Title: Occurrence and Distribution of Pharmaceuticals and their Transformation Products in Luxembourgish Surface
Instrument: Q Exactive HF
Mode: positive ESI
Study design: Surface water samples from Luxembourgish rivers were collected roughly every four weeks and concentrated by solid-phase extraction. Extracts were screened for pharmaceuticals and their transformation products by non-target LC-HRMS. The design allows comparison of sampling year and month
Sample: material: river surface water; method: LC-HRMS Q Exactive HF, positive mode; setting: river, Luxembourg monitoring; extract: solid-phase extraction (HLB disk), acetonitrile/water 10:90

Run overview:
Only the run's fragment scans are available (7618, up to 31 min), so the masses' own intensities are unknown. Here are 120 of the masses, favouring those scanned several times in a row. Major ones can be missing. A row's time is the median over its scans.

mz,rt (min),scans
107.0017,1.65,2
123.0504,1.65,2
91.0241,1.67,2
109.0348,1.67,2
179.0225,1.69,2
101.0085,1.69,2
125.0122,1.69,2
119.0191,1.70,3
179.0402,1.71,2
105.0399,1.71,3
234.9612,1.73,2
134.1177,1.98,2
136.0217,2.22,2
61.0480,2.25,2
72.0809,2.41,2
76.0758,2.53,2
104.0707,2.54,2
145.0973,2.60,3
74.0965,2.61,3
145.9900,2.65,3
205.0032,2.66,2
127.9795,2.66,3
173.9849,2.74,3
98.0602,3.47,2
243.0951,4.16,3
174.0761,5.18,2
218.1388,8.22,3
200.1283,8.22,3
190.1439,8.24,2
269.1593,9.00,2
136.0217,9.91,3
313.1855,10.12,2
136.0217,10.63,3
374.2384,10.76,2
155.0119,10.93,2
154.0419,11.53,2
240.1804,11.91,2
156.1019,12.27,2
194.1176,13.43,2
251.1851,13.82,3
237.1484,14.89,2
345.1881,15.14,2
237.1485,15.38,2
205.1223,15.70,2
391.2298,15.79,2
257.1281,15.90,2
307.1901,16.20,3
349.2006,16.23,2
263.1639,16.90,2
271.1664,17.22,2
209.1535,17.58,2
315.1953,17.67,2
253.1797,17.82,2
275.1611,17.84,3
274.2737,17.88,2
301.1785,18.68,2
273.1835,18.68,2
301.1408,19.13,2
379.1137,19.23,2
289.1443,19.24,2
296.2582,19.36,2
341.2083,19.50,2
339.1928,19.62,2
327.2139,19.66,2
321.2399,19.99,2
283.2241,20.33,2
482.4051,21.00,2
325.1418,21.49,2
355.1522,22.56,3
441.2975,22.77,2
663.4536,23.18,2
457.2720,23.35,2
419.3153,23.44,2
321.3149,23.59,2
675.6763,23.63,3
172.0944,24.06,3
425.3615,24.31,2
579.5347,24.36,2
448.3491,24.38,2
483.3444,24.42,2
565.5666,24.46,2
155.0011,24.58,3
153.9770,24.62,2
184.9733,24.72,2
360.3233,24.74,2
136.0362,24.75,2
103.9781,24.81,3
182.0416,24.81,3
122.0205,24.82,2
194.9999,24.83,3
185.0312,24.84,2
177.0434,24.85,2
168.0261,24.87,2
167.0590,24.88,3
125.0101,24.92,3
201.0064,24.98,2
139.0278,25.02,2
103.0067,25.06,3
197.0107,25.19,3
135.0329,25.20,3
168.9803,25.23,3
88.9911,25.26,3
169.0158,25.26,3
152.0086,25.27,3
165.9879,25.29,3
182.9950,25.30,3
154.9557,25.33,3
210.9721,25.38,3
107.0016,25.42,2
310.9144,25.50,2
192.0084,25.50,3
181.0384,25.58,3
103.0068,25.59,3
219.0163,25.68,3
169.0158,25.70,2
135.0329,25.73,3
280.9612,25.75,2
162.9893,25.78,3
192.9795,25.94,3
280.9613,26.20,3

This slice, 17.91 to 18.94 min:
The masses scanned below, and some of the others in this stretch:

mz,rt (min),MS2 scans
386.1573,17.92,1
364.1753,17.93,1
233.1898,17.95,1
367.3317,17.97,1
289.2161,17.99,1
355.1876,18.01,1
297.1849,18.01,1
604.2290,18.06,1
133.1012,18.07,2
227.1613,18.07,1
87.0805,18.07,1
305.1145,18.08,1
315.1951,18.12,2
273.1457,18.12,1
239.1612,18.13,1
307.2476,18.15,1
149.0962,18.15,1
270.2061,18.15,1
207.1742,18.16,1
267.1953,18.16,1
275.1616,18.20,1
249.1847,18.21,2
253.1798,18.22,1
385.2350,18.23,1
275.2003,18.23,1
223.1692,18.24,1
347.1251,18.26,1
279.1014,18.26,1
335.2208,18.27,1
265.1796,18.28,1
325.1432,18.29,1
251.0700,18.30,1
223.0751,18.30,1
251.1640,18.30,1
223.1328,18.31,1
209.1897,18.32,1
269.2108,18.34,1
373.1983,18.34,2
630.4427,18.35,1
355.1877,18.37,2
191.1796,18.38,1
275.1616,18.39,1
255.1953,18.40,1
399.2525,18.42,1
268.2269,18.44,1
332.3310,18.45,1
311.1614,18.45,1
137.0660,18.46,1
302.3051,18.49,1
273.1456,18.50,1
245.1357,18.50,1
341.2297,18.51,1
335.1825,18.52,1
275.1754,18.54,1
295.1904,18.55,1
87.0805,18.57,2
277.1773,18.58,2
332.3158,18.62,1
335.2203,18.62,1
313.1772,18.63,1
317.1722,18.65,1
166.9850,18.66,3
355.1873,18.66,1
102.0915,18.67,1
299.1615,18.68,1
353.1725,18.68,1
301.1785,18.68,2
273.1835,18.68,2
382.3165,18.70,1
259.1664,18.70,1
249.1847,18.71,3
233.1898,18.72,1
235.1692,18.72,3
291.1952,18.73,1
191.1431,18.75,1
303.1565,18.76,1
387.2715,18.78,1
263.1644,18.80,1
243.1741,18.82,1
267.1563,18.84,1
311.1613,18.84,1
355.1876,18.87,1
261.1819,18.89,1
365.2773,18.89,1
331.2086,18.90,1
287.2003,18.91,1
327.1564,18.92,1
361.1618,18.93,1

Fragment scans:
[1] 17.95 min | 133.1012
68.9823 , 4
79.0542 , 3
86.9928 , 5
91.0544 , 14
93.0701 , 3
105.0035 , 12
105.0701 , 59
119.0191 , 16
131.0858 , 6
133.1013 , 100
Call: The ion is C10H13+. (p = 1.00).
Assigned peaks: m/z 133.1013 C10H13+ precursor; m/z 105.0701 C8H9+ (loss of C2H4); m/z 93.0701 C7H9+ (loss of C3H4); m/z 91.0544 C7H7+ (loss of C3H6); m/z 79.0542 C6H7+ (loss of C4H6)

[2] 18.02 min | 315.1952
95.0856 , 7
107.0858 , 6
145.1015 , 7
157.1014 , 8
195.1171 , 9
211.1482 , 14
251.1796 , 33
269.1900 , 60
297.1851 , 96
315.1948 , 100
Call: The ion is C20H27O3+. (p = 1.00). Likely class: Prenol lipids.
Assigned peaks: m/z 315.1948 C20H27O3+ precursor; m/z 297.1851 C20H25O2+ (loss of H2O); m/z 269.1900 C19H25O+ (loss of CH2O2); m/z 251.1796 C19H23+ (loss of CH2O2 + H2O); m/z 211.1482 C16H19+ (loss of C4H8O3); m/z 195.1171 C15H15+ (loss of C5H12O3); m/z 157.1014 C12H13+ (loss of C8H14O3); m/z 145.1015 C11H13+ (loss of C9H14O3); m/z 107.0858 C8H11+; m/z 95.0856 C7H11+

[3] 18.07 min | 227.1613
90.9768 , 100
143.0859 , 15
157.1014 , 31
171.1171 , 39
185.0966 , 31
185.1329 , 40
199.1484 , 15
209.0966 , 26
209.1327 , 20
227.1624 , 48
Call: Unassigned.

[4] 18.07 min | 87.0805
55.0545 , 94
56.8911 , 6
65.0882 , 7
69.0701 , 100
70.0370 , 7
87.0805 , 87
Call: Ion C5H11O+, likely [M+H]+ of C5H10O; structure open. (p = 0.97). Likely class: Organooxygen compounds.
Ranked candidates for C5H10O [M+H]+: Pentanal, CCCCC=O, p=0.37; Isovaleraldehyde, CC(C)CC=O, p=0.07; 2-methylbutanal, CCC(C)C=O, p=0.06; 2-methyl-3-buten-2-ol, C=CC(C)(C)O, p=0.05; none of these, p=0.45
Assigned peaks: m/z 87.0805 C5H11O+ precursor; m/z 69.0701 C5H9+ (loss of H2O); m/z 55.0545 C4H7+ (loss of CH4O)

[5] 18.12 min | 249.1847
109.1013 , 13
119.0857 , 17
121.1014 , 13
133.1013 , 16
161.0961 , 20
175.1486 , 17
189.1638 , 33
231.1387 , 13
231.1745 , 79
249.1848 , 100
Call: Ion C16H25O2+, likely [M+H]+ of C16H24O2; structure open. (p = 0.76).
Assigned peaks: m/z 249.1848 C16H25O2+ precursor; m/z 231.1745 C16H23O+ (loss of H2O); m/z 189.1638 C14H21+ (loss of C2H4O2); m/z 175.1486 C13H19+ (loss of C3H6O2); m/z 161.0961 C11H13O+ (loss of C5H12O); m/z 133.1013 C10H13+ (loss of C6H12O2); m/z 121.1014 C9H13+ (loss of C7H12O2); m/z 119.0857 C9H11+ (loss of C7H14O2); m/z 109.1013 C8H13+ (loss of C8H12O2)

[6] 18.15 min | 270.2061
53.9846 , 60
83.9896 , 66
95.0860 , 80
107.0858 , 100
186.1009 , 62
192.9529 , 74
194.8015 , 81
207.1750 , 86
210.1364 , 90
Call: Ion formula probably C15H28NO3+.

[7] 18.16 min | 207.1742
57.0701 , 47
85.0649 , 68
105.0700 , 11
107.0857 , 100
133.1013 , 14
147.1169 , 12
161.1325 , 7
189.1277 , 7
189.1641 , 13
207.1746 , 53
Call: The ion is C14H23O+. (p = 1.00).
Assigned peaks: m/z 207.1746 C14H23O+ precursor; m/z 189.1641 C14H21+ (loss of H2O); m/z 161.1325 C12H17+ (loss of C2H6O); m/z 147.1169 C11H15+ (loss of C3H8O); m/z 133.1013 C10H13+ (loss of C4H10O); m/z 107.0857 C8H11+ (loss of C6H12O); m/z 105.0700 C8H9+ (loss of C6H14O); m/z 85.0649 C5H9O+ (loss of C9H14); m/z 57.0701 C4H9+ (loss of C10H14O)

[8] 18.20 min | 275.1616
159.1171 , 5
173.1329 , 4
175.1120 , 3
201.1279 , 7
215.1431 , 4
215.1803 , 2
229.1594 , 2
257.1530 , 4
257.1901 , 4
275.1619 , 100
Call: The ion is C15H24NaO3+. Another ion of the same compound would help confirm this. (p = 0.95).
Assigned peaks: m/z 275.1619 C15H24NaO3+ precursor; m/z 215.1431 C15H19O+; m/z 201.1279 C14H17O+; m/z 175.1120 C12H15O+; m/z 173.1329 C13H17+; m/z 159.1171 C12H15+

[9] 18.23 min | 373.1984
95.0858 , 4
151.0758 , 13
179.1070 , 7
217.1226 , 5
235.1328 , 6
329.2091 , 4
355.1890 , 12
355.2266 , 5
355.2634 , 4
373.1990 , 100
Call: Ion C20H30NaO5+, likely [M+Na]+ of C20H30O5; structure open. (p = 1.00).
Ranked candidates for C20H30O5 [M+Na]+: Andrographolide, C=C1CCC2C(C)(CO)C(O)CCC2(C)C1CC=C1C(=O)OCC1O, p=0.27; CC1(C)CCCC23C(O)OC(C)(CCC12)C3CCC1=CC(=O)OC1O, p=0.06; C=CC1C(=C)CCC2C1(O)CCC1(O)C2(C)CCC(O)C1(C)C(=O)O, p=0.06; CC1C(=O)C23CCC4C(C)(C(=O)O)CCCC4(C)C2(O)CC(O)C1C3, p=0.06; Zythiostromic acid A, C=CC1C(=C)CCC2C1CC(O)C1(O)C2(C)CCC(O)C1(C)C(=O)O, p=0.05; none of these, p=0.50
Assigned peaks: m/z 373.1990 C20H30NaO5+ precursor; m/z 355.1890 C20H28NaO4+ (loss of H2O); m/z 329.2091 C19H30NaO3+ (loss of CO2); m/z 235.1328 C14H19O3+ (loss of C6H11NaO2); m/z 217.1226 C14H17O2+ (loss of C6H13NaO3); m/z 179.1070 C11H15O2+ (loss of C9H15NaO3); m/z 151.0758 C9H11O2+; m/z 95.0858 C7H11+

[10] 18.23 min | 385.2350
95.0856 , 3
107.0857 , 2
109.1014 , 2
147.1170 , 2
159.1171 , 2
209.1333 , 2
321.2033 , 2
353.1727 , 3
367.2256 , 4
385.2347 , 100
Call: Ion formula probably C22H34NaO4+. (p = 0.82).
Assigned peaks: m/z 385.2347 C22H34NaO4+ precursor; m/z 367.2256 C22H32NaO3+ (loss of H2O); m/z 321.2033 C17H30NaO4+ (loss of C5H4); m/z 209.1333 C16H17+; m/z 159.1171 C12H15+; m/z 147.1170 C11H15+; m/z 109.1014 C8H13+; m/z 107.0857 C8H11+; m/z 95.0856 C7H11+

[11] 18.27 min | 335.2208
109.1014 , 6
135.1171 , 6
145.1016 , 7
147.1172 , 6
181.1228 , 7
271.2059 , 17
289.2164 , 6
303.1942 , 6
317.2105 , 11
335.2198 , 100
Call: Formula C20H30O4 ([M+H]+), rings plus double bonds: 6. No structure assigned.
Assigned peaks: m/z 335.2198 C20H31O4+ precursor; m/z 317.2105 C20H29O3+ (loss of H2O); m/z 289.2164 C19H29O2+ (loss of CH2O2); m/z 271.2059 C19H27O+ (loss of CH2O2 + H2O); m/z 181.1228 C11H17O2+ (loss of C9H14O2); m/z 147.1172 C11H15+ (loss of C9H16O4); m/z 145.1016 C11H13+ (loss of C9H18O4); m/z 135.1171 C10H15+; m/z 109.1014 C8H13+

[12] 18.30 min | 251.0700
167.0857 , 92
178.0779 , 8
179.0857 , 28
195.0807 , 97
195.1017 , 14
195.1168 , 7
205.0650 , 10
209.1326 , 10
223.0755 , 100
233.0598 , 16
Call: The ion is C16H11O3+. (p = 0.99).
Assigned peaks: m/z 233.0598 C16H9O2+ (loss of H2O); m/z 223.0755 C15H11O2+ (loss of CO); m/z 205.0650 C15H9O+ (loss of CH2O2); m/z 195.0807 C14H11O+ (loss of C2O2); m/z 179.0857 C14H11+ (loss of C2O3); m/z 167.0857 C13H11+ (loss of C3O3)

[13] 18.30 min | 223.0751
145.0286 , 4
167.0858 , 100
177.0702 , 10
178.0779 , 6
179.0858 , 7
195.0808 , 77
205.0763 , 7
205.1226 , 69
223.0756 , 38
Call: The ion is C15H11O2+. (p = 1.00).
Ranked candidates for C15H10O2 [M+H]+: benzalcoumaranone, O=C1Oc2ccccc2C1=Cc1ccccc1, p=0.26; 3-(phenylmethylene)-1-isobenzofuranone, O=C1OC(=Cc2ccccc2)c2ccccc21, p=0.07; 3-Phenylcoumarin, O=c1oc2ccccc2cc1-c1ccccc1, p=0.06; 4-phenylisochromen-1-one, O=c1occ(-c2ccccc2)c2ccccc12, p=0.03; none of these, p=0.58
Assigned peaks: m/z 223.0756 C15H11O2+ precursor; m/z 195.0808 C14H11O+ (loss of CO); m/z 179.0858 C14H11+ (loss of CO2); m/z 177.0702 C14H9+ (loss of CH2O2); m/z 167.0858 C13H11+ (loss of C2O2); m/z 145.0286 C9H5O2+ (loss of C6H6)

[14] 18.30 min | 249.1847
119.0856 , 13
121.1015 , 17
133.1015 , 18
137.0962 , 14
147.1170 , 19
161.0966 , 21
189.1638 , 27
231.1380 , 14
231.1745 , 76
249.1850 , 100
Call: Ion C16H25O2+, likely [M+H]+ of C16H24O2; structure open. (p = 0.80).
Assigned peaks: m/z 249.1850 C16H25O2+ precursor; m/z 231.1745 C16H23O+ (loss of H2O); m/z 189.1638 C14H21+ (loss of C2H4O2); m/z 161.0966 C11H13O+ (loss of C5H12O); m/z 147.1170 C11H15+ (loss of C5H10O2); m/z 137.0962 C9H13O+ (loss of C7H12O); m/z 133.1015 C10H13+ (loss of C6H12O2); m/z 121.1015 C9H13+ (loss of C7H12O2); m/z 119.0856 C9H11+ (loss of C7H14O2)

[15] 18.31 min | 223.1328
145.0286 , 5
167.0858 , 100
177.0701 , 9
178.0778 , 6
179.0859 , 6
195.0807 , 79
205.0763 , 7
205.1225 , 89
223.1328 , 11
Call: Ion C13H19O3+, likely [M+H]+ of C13H18O3; structure open.

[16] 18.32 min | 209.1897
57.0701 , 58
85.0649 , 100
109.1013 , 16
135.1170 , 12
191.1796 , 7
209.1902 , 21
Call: The ion is C14H25O+. (p = 1.00).
Assigned peaks: m/z 209.1902 C14H25O+ precursor; m/z 191.1796 C14H23+ (loss of H2O); m/z 135.1170 C10H15+ (loss of C4H10O); m/z 109.1013 C8H13+ (loss of C6H12O); m/z 85.0649 C5H9O+ (loss of C9H16); m/z 57.0701 C4H9+ (loss of C10H16O)

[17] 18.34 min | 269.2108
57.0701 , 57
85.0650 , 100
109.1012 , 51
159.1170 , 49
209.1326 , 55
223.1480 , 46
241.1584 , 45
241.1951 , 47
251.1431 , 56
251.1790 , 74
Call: Ion formula probably C16H29O3+.

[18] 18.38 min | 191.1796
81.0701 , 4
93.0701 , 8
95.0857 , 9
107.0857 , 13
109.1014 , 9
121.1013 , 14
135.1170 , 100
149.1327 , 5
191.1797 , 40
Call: The ion is C14H23+. (p = 1.00).
Assigned peaks: m/z 191.1797 C14H23+ precursor; m/z 149.1327 C11H17+ (loss of C3H6); m/z 135.1170 C10H15+ (loss of C4H8); m/z 121.1013 C9H13+ (loss of C5H10); m/z 109.1014 C8H13+ (loss of C6H10); m/z 107.0857 C8H11+ (loss of C6H12); m/z 95.0857 C7H11+ (loss of C7H12); m/z 93.0701 C7H9+ (loss of C7H14); m/z 81.0701 C6H9+ (loss of C8H14)

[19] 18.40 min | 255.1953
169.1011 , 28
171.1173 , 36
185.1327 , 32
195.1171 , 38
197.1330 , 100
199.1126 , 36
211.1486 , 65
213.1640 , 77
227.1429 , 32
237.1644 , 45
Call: Ion formula probably C15H27O3+.

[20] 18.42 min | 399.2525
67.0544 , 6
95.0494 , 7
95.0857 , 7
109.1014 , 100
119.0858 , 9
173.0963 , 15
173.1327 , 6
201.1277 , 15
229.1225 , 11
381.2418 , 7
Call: The ion is C25H35O4+. (p = 1.00). Likely class: Prenol lipids.
Assigned peaks: m/z 381.2418 C25H33O3+ (loss of H2O); m/z 229.1225 C15H17O2+ (loss of C10H18O2); m/z 201.1277 C14H17O+ (loss of C11H18O3); m/z 173.1327 C13H17+; m/z 173.0963 C12H13O+; m/z 119.0858 C9H11+; m/z 109.1014 C8H13+; m/z 95.0857 C7H11+; m/z 95.0494 C6H7O+; m/z 67.0544 C5H7+

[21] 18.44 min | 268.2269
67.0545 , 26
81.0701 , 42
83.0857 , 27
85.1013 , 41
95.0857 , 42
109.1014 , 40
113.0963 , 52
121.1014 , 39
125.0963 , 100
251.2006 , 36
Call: The ion is C16H30NO2+. (p = 0.99).
Assigned peaks: m/z 251.2006 C16H27O2+ (loss of NH3); m/z 125.0963 C8H13O+ (loss of C8H17NO); m/z 121.1014 C9H13+ (loss of C7H17NO2); m/z 113.0963 C7H13O+ (loss of C9H17NO); m/z 109.1014 C8H13+ (loss of C8H17NO2); m/z 95.0857 C7H11+ (loss of C9H19NO2); m/z 85.1013 C6H13+ (loss of C10H17NO2); m/z 83.0857 C6H11+ (loss of C10H19NO2); m/z 81.0701 C6H9+ (loss of C10H21NO2); m/z 67.0545 C5H7+

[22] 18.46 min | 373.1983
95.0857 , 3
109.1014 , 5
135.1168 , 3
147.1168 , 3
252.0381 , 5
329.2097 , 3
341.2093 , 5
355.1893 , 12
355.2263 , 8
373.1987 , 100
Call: Ion C20H30NaO5+, likely [M+Na]+ of C20H30O5; structure open. (p = 1.00).
Ranked candidates for C20H30O5 [M+Na]+: Andrographolide, C=C1CCC2C(C)(CO)C(O)CCC2(C)C1CC=C1C(=O)OCC1O, p=0.14; CC1(C)CCCC23C(O)OC(C)(CCC12)C3CCC1=CC(O)OC1=O, p=0.04; CC1C(=O)C23CCC4C(C)(C(=O)O)CCCC4(C)C2(O)CC(O)C1C3, p=0.04; none of these, p=0.78
Assigned peaks: m/z 373.1987 C20H30NaO5+ precursor; m/z 355.1893 C20H28NaO4+ (loss of H2O); m/z 329.2097 C19H30NaO3+ (loss of CO2); m/z 147.1168 C11H15+; m/z 135.1168 C10H15+; m/z 109.1014 C8H13+; m/z 95.0857 C7H11+

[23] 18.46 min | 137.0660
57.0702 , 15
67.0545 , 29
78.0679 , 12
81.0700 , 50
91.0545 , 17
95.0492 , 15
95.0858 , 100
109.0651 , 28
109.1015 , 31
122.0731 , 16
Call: Not annotated.

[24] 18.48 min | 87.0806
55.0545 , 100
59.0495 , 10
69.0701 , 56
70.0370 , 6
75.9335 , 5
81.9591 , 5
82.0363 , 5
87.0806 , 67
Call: Ion C5H11O+, likely [M+H]+ of C5H10O; structure open. (p = 0.97). Likely class: Organooxygen compounds.
Ranked candidates for C5H10O [M+H]+: Pentanal, CCCCC=O, p=0.06; 2-Pentanone, CCCC(C)=O, p=0.05; Isovaleraldehyde, CC(C)CC=O, p=0.05; none of these, p=0.84
Assigned peaks: m/z 87.0806 C5H11O+ precursor; m/z 69.0701 C5H9+ (loss of H2O); m/z 59.0495 C3H7O+ (loss of C2H4); m/z 55.0545 C4H7+ (loss of CH4O)

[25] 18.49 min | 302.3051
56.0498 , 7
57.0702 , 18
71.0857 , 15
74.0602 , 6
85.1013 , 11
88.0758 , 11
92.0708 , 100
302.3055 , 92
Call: Ion C18H40NO2+, likely [M+H]+ of C18H39NO2; structure open. (p = 0.71).
Assigned peaks: m/z 302.3055 C18H40NO2+ precursor; m/z 92.0708 C3H10NO2+; m/z 88.0758 C4H10NO+; m/z 85.1013 C6H13+; m/z 74.0602 C3H8NO+; m/z 71.0857 C5H11+; m/z 57.0702 C4H9+; m/z 56.0498 C3H6N+

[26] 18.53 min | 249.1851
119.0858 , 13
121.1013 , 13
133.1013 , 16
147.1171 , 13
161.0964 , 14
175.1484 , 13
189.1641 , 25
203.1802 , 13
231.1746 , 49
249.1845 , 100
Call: The ion is C16H25O2+. (p = 1.00).
Assigned peaks: m/z 249.1845 C16H25O2+ precursor; m/z 231.1746 C16H23O+ (loss of H2O); m/z 203.1802 C15H23+ (loss of CH2O2); m/z 189.1641 C14H21+ (loss of C2H4O2); m/z 175.1484 C13H19+ (loss of C3H6O2); m/z 161.0964 C11H13O+ (loss of C5H12O); m/z 147.1171 C11H15+ (loss of C5H10O2); m/z 133.1013 C10H13+ (loss of C6H12O2); m/z 121.1013 C9H13+ (loss of C7H12O2); m/z 119.0858 C9H11+ (loss of C7H14O2)

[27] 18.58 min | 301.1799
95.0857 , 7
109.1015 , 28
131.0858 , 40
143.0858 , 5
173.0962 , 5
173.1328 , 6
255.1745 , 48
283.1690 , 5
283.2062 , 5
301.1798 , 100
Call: The ion is C19H25O3+. (p = 1.00). Likely class: Prenol lipids.
Assigned peaks: m/z 301.1798 C19H25O3+ precursor; m/z 283.1690 C19H23O2+ (loss of H2O); m/z 255.1745 C18H23O+ (loss of CH2O2); m/z 173.1328 C13H17+ (loss of C6H8O3); m/z 173.0962 C12H13O+ (loss of C7H12O2); m/z 143.0858 C11H11+ (loss of C8H14O3); m/z 131.0858 C10H11+ (loss of C9H14O3); m/z 109.1015 C8H13+ (loss of C11H12O3); m/z 95.0857 C7H11+

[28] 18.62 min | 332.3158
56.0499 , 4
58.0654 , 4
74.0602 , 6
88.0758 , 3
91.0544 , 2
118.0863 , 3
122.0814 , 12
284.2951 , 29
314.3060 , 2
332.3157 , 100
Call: The ion is C19H42NO3+. (p = 0.97). Likely class: Organonitrogen compounds.
Assigned peaks: m/z 332.3157 C19H42NO3+ precursor; m/z 314.3060 C19H40NO2+ (loss of H2O); m/z 284.2951 C18H38NO+ (loss of CH4O2); m/z 122.0814 C4H12NO3+; m/z 118.0863 C5H12NO2+; m/z 91.0544 C7H7+; m/z 88.0758 C4H10NO+; m/z 74.0602 C3H8NO+; m/z 58.0654 C3H8N+; m/z 56.0499 C3H6N+

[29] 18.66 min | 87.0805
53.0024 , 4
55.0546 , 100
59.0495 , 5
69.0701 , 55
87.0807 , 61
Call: Ion C5H11O+, likely [M+H]+ of C5H10O; structure open. (p = 0.99). Likely class: Organooxygen compounds.
Ranked candidates for C5H10O [M+H]+: Pentanal, CCCCC=O, p=0.06; 2-Pentanone, CCCC(C)=O, p=0.05; Isovaleraldehyde, CC(C)CC=O, p=0.05; none of these, p=0.84
Assigned peaks: m/z 87.0807 C5H11O+ precursor; m/z 69.0701 C5H9+ (loss of H2O); m/z 59.0495 C3H7O+ (loss of C2H4); m/z 55.0546 C4H7+ (loss of CH4O)

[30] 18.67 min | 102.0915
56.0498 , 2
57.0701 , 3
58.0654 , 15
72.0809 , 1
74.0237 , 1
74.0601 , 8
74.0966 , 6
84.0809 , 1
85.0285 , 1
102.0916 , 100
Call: The ion is C5H12NO+. (p = 1.00).
Assigned peaks: m/z 102.0916 C5H12NO+ precursor; m/z 84.0809 C5H10N+ (loss of H2O); m/z 74.0966 C4H12N+ (loss of CO); m/z 74.0601 C3H8NO+ (loss of C2H4); m/z 72.0809 C4H10N+ (loss of CH2O); m/z 58.0654 C3H8N+ (loss of C2H4O); m/z 57.0701 C4H9+ (loss of CH3NO); m/z 56.0498 C3H6N+ (loss of C2H6O)

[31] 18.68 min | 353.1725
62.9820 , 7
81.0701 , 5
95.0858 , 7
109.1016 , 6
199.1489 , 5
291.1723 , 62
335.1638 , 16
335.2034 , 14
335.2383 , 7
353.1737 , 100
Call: Ion C20H26NaO4+, likely [M+Na]+ of C20H26O4; structure open. (p = 0.98).
Assigned peaks: m/z 353.1737 C20H26NaO4+ precursor; m/z 335.1638 C20H24NaO3+ (loss of H2O); m/z 291.1723 C19H24NaO+ (loss of CH2O3); m/z 199.1489 C15H19+ (loss of C5H7NaO4); m/z 109.1016 C8H13+; m/z 95.0858 C7H11+; m/z 81.0701 C6H9+

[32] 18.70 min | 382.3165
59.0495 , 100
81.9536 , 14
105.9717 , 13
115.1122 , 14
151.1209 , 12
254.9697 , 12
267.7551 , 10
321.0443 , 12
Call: Ion C19H44NO6+, likely [M+NH4]+ of C19H40O6; structure open. (p = 0.92). Likely class: Organooxygen compounds. A better scan would help confirm this.
Ranked candidates for C19H40O6 [M+NH4]+: 5,8,11,14-tetramethyl-4,7,10,13,16-pentaoxaicosan-2-ol, CCCCOCC(C)OCC(C)OCC(C)OCC(C)OCC(C)O, p=0.19; CCCCOC(C)COC(C)COC(C)COC(C)COC(C)CO, p=0.09; CC(C)COC(C)COC(C)COC(C)COC(C)COC(C)CO, p=0.05; none of these, p=0.67
Assigned peaks: m/z 115.1122 C7H15O+; m/z 59.0495 C3H7O+

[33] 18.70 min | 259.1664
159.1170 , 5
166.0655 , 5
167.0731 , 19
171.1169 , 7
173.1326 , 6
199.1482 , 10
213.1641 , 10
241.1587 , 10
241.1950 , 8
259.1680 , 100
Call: Ion C15H24NaO2+, likely [M+Na]+ of C15H24O2; structure open. Another ion of the same compound would help confirm this. (p = 0.84).
Assigned peaks: m/z 259.1680 C15H24NaO2+ precursor; m/z 199.1482 C15H19+; m/z 173.1326 C13H17+; m/z 171.1169 C13H15+; m/z 159.1170 C12H15+

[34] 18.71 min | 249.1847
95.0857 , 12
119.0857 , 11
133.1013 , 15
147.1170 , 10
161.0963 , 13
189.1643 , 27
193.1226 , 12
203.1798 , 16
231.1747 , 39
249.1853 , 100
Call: The ion is C16H25O2+. (p = 1.00).
Assigned peaks: m/z 249.1853 C16H25O2+ precursor; m/z 231.1747 C16H23O+ (loss of H2O); m/z 203.1798 C15H23+ (loss of CH2O2); m/z 193.1226 C12H17O2+ (loss of C4H8); m/z 189.1643 C14H21+ (loss of C2H4O2); m/z 161.0963 C11H13O+ (loss of C5H12O); m/z 147.1170 C11H15+ (loss of C5H10O2); m/z 133.1013 C10H13+ (loss of C6H12O2); m/z 119.0857 C9H11+ (loss of C7H14O2); m/z 95.0857 C7H11+ (loss of C9H14O2)

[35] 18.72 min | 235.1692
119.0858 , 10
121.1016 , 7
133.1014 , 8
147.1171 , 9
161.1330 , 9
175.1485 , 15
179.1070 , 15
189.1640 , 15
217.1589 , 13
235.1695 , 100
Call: The ion is C15H23O2+. (p = 1.00).
Assigned peaks: m/z 235.1695 C15H23O2+ precursor; m/z 217.1589 C15H21O+ (loss of H2O); m/z 189.1640 C14H21+ (loss of CH2O2); m/z 179.1070 C11H15O2+ (loss of C4H8); m/z 175.1485 C13H19+ (loss of C2H4O2); m/z 161.1330 C12H17+ (loss of C3H6O2); m/z 147.1171 C11H15+ (loss of C4H8O2); m/z 133.1014 C10H13+ (loss of C5H10O2); m/z 121.1016 C9H13+ (loss of C6H10O2); m/z 119.0858 C9H11+ (loss of C6H12O2)

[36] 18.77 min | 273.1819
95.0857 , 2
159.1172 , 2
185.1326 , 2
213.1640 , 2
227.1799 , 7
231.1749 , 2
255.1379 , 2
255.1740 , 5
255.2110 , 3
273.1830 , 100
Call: Small ions: 95.0857 C7H11+.

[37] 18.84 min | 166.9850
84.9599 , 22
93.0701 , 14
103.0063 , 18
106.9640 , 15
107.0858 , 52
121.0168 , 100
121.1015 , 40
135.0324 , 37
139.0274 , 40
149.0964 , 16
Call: Likely inorganic or metal-containing ion. A better scan would help confirm this. (p = 0.78)

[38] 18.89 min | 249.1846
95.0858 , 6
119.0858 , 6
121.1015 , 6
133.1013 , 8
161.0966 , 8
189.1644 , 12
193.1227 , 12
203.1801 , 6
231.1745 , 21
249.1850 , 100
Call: The ion is C16H25O2+. (p = 1.00).
Assigned peaks: m/z 249.1850 C16H25O2+ precursor; m/z 231.1745 C16H23O+ (loss of H2O); m/z 203.1801 C15H23+ (loss of CH2O2); m/z 193.1227 C12H17O2+ (loss of C4H8); m/z 189.1644 C14H21+ (loss of C2H4O2); m/z 161.0966 C11H13O+ (loss of C5H12O); m/z 133.1013 C10H13+ (loss of C6H12O2); m/z 121.1015 C9H13+ (loss of C7H12O2); m/z 119.0858 C9H11+ (loss of C7H14O2); m/z 95.0858 C7H11+ (loss of C9H14O2)

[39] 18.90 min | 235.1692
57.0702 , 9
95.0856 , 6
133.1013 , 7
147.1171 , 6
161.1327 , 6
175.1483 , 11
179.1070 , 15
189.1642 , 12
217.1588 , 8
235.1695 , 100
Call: The ion is C15H23O2+. (p = 1.00).
Assigned peaks: m/z 235.1695 C15H23O2+ precursor; m/z 217.1588 C15H21O+ (loss of H2O); m/z 189.1642 C14H21+ (loss of CH2O2); m/z 179.1070 C11H15O2+ (loss of C4H8); m/z 175.1483 C13H19+ (loss of C2H4O2); m/z 161.1327 C12H17+ (loss of C3H6O2); m/z 147.1171 C11H15+ (loss of C4H8O2); m/z 133.1013 C10H13+ (loss of C5H10O2); m/z 95.0856 C7H11+ (loss of C8H12O2); m/z 57.0702 C4H9+ (loss of C11H14O2)

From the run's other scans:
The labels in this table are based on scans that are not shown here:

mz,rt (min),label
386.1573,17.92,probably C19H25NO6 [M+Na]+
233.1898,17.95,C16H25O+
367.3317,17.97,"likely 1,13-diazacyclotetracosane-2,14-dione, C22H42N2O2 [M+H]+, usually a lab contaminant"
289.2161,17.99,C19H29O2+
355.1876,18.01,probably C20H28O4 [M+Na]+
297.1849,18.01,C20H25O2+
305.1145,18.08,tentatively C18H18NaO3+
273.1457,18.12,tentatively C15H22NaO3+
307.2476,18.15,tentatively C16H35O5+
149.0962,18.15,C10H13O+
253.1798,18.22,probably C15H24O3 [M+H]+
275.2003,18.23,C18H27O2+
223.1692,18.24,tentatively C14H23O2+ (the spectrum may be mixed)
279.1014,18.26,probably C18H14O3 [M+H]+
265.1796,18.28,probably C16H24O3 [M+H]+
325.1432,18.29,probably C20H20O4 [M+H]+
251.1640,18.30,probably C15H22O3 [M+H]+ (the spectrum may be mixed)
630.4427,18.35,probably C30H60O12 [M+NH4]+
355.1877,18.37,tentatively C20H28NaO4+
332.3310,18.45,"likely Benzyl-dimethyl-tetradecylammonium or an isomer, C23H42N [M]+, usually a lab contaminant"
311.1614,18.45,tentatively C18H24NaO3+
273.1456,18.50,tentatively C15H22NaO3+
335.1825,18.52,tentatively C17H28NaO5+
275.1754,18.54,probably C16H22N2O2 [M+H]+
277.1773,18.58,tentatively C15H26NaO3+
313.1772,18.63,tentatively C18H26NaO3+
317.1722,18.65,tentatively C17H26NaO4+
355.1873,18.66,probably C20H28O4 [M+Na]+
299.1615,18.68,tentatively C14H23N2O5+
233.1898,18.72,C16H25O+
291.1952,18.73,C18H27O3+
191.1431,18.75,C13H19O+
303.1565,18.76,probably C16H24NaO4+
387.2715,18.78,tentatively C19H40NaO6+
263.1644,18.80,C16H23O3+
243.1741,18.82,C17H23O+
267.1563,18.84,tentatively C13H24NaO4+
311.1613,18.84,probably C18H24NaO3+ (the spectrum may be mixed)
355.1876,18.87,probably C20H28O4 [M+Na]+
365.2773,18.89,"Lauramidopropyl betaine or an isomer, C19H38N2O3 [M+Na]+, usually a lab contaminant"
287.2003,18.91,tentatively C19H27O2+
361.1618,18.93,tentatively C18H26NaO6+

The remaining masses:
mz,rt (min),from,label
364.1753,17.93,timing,probably [M+H]+ of the molecule that gives 386.1573 (C19H25NO6)
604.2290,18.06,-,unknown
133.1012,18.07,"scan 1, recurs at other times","C10H13+ (perhaps background, or a peak's tail)"
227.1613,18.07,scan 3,unknown
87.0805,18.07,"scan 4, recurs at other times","probably C5H10O [M+H]+ (perhaps background, or a peak's tail)"
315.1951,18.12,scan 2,C20H27O3+
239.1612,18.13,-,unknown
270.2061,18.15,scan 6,tentatively C15H28NO3+
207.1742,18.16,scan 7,C14H23O+
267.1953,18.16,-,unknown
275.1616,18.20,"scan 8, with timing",probably [M+Na]+ of the molecule that gives 253.1798 (C15H24O3)
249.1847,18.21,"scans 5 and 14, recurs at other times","probably C16H24O2 [M+H]+ (perhaps background, or a peak's tail)"
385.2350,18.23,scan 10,tentatively C22H34NaO4+
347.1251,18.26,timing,probably [M+Na]+ of the molecule that gives 325.1432 (C20H20O4)
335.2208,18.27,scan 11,probably C20H30O4 [M+H]+
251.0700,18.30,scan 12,C16H11O3+
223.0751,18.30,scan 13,C15H11O2+
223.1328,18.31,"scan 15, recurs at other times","probably C13H18O3 [M+H]+ (perhaps background, or a peak's tail)"
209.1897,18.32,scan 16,C14H25O+
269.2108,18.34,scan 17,tentatively C16H29O3+
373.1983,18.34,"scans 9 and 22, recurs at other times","probably C20H30O5 [M+Na]+ (perhaps background, or a peak's tail)"
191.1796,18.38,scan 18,C14H23+
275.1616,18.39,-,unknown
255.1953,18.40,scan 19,tentatively C15H27O3+
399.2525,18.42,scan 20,C25H35O4+
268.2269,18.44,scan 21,C16H30NO2+
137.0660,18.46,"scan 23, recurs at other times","unknown (perhaps background, or a peak's tail)"
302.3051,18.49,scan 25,probably C18H39NO2 [M+H]+
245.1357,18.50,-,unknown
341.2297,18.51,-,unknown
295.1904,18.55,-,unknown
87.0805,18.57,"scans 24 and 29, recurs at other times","probably C5H10O [M+H]+ (perhaps background, or a peak's tail)"
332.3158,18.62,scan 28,C19H42NO3+
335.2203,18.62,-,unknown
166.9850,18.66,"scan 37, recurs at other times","probably an inorganic or metal-containing ion (perhaps background, or a peak's tail)"
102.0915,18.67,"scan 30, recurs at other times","C5H12NO+ (perhaps background, or a peak's tail)"
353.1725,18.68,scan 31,probably C20H26O4 [M+Na]+
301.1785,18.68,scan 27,C19H25O3+
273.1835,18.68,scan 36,unknown
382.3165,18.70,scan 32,probably C19H40O6 [M+NH4]+
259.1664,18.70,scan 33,probably C15H24O2 [M+Na]+
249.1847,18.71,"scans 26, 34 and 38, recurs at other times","C16H25O2+ (perhaps background, or a peak's tail)"
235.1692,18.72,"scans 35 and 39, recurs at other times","C15H23O2+ (perhaps background, or a peak's tail)"
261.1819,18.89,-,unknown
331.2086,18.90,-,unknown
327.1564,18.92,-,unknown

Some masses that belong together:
- At 17.92 min, 2 masses probably come from one molecule, C19H25NO6: 386.1573 [M+Na]+ and 364.1753 [M+H]+.
- At 18.22 min, 2 masses probably come from one molecule, C15H24O3: 253.1798 [M+H]+ and 275.1616 [M+Na]+.
- At 18.29 min, 2 masses probably come from one molecule, C20H20O4: 325.1432 [M+H]+ and 347.1251 [M+Na]+.